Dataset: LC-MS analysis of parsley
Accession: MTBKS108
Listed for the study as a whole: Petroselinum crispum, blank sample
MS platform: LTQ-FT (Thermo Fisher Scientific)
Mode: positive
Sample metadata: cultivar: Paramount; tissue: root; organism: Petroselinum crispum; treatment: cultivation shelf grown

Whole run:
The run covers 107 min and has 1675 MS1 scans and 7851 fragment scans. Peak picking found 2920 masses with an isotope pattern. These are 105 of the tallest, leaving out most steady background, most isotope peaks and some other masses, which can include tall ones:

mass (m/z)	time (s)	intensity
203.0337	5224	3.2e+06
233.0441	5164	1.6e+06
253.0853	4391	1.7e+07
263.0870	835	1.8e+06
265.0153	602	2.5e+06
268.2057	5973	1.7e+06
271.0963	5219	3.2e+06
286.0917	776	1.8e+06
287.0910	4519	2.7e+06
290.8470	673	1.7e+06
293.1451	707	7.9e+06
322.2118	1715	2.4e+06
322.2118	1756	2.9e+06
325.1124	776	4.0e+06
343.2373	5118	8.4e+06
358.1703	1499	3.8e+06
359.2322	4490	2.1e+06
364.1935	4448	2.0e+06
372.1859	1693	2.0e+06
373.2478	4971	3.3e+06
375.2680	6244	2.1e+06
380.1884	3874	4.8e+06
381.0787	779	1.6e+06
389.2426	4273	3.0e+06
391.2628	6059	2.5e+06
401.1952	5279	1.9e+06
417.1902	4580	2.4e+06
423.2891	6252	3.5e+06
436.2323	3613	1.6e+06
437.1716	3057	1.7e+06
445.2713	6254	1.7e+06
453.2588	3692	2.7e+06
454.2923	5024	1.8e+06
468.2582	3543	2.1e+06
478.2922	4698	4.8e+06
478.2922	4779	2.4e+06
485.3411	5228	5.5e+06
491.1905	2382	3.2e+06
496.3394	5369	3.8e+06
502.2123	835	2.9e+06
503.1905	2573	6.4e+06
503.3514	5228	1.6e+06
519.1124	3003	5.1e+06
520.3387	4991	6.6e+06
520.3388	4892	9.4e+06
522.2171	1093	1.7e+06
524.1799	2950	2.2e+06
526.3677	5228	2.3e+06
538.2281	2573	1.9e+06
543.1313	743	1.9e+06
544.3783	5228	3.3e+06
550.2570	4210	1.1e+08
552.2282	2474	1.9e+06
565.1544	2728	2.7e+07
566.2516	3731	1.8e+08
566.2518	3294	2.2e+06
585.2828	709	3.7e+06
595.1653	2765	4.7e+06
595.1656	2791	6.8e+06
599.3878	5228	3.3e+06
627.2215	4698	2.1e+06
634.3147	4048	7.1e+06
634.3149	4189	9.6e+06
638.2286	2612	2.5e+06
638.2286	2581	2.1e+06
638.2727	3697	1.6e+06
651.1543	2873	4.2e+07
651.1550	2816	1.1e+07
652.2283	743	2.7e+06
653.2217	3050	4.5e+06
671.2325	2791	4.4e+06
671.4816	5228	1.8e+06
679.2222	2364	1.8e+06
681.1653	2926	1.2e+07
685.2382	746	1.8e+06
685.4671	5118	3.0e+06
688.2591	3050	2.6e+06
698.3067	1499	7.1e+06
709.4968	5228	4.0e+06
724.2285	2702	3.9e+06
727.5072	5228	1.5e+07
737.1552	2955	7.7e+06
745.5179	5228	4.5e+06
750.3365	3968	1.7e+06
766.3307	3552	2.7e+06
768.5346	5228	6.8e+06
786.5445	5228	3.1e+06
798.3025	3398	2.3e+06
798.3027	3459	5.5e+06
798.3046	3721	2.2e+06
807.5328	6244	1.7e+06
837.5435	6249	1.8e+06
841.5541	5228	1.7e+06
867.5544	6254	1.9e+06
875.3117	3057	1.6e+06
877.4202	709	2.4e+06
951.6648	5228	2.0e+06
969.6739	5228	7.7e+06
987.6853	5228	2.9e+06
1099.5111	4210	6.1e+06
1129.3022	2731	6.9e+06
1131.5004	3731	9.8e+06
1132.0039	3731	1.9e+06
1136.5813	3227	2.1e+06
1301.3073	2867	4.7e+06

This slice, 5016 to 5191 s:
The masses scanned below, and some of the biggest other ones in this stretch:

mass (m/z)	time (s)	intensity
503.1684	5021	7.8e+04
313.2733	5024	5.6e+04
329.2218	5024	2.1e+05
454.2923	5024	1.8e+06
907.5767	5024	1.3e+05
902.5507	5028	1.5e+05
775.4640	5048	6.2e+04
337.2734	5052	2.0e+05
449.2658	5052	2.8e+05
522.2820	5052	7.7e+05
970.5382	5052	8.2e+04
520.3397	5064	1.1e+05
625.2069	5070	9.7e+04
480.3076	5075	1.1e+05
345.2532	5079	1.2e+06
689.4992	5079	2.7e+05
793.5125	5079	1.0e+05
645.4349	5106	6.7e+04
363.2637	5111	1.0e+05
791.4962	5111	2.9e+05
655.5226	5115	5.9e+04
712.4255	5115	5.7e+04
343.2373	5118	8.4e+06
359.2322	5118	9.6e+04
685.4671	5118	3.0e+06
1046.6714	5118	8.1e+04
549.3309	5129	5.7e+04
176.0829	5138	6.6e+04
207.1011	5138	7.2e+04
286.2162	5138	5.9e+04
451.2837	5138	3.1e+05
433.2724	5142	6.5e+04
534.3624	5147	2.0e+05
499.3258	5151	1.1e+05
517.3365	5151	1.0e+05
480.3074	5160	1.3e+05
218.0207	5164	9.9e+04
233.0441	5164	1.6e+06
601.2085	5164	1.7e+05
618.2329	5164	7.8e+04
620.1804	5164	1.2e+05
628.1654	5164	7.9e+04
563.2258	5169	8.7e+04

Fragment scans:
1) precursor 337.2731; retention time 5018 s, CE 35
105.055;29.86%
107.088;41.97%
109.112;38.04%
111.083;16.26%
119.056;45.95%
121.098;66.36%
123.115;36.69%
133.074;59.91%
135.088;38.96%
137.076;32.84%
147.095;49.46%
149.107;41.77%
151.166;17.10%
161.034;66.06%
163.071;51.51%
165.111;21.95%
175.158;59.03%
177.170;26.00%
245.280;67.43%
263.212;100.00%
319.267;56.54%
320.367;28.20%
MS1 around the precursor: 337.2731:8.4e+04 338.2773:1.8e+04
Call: Ion formula probably C21H37O3+. A better scan would help confirm this. Much of the strong signal is not assigned to this ion.

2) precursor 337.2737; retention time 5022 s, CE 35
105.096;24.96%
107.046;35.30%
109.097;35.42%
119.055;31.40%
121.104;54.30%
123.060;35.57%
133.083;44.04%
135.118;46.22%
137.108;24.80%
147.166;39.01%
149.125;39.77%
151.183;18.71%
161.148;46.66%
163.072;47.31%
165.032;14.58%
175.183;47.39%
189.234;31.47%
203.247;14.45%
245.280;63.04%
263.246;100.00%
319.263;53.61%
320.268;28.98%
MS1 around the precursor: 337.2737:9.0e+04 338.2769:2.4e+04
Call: Ion formula probably C21H37O3+. Much of the strong signal is not assigned to this ion.

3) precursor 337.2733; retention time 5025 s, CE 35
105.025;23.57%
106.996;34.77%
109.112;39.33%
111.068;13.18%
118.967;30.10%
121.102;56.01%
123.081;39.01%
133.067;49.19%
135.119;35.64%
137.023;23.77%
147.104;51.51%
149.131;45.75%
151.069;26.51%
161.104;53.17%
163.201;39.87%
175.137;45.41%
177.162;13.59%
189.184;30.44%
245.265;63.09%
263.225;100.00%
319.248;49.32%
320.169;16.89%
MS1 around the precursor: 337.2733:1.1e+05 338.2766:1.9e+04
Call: Ion formula probably C21H37O3+. A better scan would help confirm this. Much of the strong signal is not assigned to this ion.

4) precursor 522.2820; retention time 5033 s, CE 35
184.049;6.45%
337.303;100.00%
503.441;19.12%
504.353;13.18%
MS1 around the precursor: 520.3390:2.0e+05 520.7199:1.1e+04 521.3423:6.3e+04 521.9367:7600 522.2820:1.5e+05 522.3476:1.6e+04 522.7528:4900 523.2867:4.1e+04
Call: Candidate ion formulas, none certain: C24H45NO9P+ 0.31.

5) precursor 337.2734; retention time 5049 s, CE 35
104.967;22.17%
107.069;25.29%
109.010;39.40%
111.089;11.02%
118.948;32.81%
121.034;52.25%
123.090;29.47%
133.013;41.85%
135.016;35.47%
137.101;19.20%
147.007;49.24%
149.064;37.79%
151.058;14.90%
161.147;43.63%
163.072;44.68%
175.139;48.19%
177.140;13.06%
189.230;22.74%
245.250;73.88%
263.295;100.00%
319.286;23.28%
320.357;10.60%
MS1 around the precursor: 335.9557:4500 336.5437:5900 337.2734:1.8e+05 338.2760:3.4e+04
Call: Ion formula probably C21H37O3+. A better scan would help confirm this. Much of the strong signal is not assigned to this ion.

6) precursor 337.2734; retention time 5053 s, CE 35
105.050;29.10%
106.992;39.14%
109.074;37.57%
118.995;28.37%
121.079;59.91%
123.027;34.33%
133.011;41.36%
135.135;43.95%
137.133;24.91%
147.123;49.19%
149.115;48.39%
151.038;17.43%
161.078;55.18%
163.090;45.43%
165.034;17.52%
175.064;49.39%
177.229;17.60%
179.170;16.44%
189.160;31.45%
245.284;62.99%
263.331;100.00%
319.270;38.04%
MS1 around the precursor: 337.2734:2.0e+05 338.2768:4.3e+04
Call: Ion formula probably C21H37O3+. A better scan would help confirm this. Much of the strong signal is not assigned to this ion.

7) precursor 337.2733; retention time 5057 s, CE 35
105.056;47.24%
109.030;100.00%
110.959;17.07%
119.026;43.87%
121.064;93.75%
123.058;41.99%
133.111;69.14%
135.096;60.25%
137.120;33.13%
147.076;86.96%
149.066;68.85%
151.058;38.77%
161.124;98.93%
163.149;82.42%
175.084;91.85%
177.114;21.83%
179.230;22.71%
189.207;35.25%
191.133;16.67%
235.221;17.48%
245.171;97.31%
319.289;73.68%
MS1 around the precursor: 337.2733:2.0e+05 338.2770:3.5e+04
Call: Ion formula probably C21H37O3+. Much of the strong signal is not assigned to this ion.

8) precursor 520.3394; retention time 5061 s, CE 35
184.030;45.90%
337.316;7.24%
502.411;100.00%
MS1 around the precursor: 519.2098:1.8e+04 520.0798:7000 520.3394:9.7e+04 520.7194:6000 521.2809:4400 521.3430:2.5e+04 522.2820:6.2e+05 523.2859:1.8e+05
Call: Ion formula probably C26H51NO7P+. Much of the strong signal is not assigned to this ion.

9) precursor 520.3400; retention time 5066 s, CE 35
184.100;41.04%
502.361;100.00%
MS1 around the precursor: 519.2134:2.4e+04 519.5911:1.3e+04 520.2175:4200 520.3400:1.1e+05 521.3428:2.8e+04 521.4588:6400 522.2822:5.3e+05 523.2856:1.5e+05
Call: Ion formula probably C26H51NO7P+. A better scan would help confirm this. Much of the strong signal is not assigned to this ion.

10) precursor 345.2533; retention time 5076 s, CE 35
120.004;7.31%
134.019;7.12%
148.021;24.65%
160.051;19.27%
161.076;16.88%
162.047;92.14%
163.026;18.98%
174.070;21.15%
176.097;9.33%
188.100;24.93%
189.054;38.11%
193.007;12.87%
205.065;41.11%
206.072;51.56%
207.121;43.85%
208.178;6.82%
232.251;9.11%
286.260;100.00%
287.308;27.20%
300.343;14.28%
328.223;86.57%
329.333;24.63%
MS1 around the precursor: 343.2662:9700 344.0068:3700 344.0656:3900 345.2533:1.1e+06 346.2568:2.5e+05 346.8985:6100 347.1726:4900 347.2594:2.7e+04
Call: Ion formula probably C21H33N2O2+. Much of the strong signal is not assigned to this ion.

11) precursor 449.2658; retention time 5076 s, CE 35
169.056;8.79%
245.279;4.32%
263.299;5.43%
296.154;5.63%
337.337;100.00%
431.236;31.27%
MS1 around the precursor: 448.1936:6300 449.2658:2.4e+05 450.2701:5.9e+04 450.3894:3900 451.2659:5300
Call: Ion formula probably C22H42O7P+. A better scan would help confirm this. Much of the strong signal is not assigned to this ion.

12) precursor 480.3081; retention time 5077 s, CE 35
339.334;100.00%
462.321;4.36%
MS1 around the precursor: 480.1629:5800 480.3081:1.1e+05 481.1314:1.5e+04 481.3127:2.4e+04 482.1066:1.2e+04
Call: Ion formula probably C23H47NO7P+. A better scan would help confirm this.

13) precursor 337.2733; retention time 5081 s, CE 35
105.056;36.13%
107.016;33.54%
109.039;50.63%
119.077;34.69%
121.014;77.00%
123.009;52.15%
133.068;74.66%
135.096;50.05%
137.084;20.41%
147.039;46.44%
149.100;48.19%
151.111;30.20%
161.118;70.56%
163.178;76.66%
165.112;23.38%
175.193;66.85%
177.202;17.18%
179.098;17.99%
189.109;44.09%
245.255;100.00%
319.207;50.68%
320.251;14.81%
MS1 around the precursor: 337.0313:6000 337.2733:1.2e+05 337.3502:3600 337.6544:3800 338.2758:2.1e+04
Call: Ion formula probably C21H37O3+. A better scan would help confirm this. Much of the strong signal is not assigned to this ion.

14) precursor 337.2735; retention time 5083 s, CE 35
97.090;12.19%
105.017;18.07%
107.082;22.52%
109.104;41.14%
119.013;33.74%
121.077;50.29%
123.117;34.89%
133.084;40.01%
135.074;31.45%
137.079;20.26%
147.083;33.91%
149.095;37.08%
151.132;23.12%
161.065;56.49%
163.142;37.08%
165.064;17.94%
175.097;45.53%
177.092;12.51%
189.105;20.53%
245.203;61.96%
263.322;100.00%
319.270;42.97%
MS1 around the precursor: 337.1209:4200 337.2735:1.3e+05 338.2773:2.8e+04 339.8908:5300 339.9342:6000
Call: Ion formula probably C21H37O3+. Much of the strong signal is not assigned to this ion.

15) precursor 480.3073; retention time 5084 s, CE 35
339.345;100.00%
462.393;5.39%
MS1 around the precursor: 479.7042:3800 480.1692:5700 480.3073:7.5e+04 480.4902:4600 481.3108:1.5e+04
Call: Ion formula probably C23H47NO7P+. A better scan would help confirm this.

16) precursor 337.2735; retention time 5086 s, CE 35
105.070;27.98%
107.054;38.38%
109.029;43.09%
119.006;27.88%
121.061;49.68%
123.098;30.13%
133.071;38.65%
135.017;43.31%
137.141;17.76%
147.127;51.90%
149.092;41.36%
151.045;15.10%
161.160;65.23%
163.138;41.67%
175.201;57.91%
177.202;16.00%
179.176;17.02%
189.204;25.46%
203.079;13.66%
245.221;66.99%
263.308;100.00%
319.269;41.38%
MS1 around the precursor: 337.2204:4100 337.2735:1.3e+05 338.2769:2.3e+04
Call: Ion formula probably C21H37O3+. Much of the strong signal is not assigned to this ion.

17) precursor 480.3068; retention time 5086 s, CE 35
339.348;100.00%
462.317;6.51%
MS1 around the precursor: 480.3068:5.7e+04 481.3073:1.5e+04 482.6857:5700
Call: Ion formula probably C23H47NO7P+. A better scan would help confirm this.

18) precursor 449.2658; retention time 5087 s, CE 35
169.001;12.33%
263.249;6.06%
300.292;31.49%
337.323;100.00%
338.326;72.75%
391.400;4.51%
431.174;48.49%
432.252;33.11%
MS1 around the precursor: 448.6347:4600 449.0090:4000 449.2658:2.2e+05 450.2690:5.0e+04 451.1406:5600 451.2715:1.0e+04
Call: Ion formula probably C22H42O7P+. A better scan would help confirm this. Much of the strong signal is not assigned to this ion.

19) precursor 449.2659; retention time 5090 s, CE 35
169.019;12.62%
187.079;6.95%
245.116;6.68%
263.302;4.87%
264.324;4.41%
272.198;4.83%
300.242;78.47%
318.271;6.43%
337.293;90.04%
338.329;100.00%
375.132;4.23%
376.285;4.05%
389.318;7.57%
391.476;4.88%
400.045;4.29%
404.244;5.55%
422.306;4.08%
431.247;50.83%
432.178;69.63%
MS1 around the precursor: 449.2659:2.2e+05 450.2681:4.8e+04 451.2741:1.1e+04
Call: Ion formula probably C22H42O7P+. A better scan would help confirm this. Much of the strong signal is not assigned to this ion.

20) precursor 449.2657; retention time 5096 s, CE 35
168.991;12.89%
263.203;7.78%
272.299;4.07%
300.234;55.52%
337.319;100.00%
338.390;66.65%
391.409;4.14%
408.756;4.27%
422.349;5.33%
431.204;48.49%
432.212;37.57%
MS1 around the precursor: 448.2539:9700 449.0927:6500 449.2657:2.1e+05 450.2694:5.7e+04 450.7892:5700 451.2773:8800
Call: Ion formula probably C22H42O7P+. A better scan would help confirm this. Much of the strong signal is not assigned to this ion.

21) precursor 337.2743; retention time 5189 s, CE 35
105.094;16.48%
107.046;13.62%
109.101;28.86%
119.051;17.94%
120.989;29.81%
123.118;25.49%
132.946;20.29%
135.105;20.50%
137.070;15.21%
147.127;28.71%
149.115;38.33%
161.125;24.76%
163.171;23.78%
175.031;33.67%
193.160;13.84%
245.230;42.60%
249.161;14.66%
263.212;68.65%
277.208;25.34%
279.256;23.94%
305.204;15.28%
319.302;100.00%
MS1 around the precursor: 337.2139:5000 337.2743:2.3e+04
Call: Ion formula probably C21H37O3+. A better scan would help confirm this. Much of the strong signal is not assigned to this ion.

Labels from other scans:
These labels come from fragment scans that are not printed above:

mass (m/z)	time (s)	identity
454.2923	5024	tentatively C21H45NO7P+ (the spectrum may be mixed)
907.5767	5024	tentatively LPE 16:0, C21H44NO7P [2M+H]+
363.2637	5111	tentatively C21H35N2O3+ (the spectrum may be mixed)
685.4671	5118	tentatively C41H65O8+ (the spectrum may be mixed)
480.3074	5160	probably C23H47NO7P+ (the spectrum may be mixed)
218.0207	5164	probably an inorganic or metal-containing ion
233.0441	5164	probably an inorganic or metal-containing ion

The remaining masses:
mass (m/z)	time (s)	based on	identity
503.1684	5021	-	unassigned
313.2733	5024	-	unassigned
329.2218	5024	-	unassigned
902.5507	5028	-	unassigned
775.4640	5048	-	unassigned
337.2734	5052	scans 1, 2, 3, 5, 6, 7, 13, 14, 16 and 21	tentatively C21H37O3+ (the spectrum may be mixed)
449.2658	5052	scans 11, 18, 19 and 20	tentatively C22H42O7P+ (the spectrum may be mixed)
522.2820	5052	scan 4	unassigned
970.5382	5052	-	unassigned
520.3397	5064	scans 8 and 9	tentatively C26H51NO7P+ (the spectrum may be mixed)
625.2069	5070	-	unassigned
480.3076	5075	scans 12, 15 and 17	tentatively C23H47NO7P+
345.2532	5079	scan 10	tentatively C21H33N2O2+ (the spectrum may be mixed)
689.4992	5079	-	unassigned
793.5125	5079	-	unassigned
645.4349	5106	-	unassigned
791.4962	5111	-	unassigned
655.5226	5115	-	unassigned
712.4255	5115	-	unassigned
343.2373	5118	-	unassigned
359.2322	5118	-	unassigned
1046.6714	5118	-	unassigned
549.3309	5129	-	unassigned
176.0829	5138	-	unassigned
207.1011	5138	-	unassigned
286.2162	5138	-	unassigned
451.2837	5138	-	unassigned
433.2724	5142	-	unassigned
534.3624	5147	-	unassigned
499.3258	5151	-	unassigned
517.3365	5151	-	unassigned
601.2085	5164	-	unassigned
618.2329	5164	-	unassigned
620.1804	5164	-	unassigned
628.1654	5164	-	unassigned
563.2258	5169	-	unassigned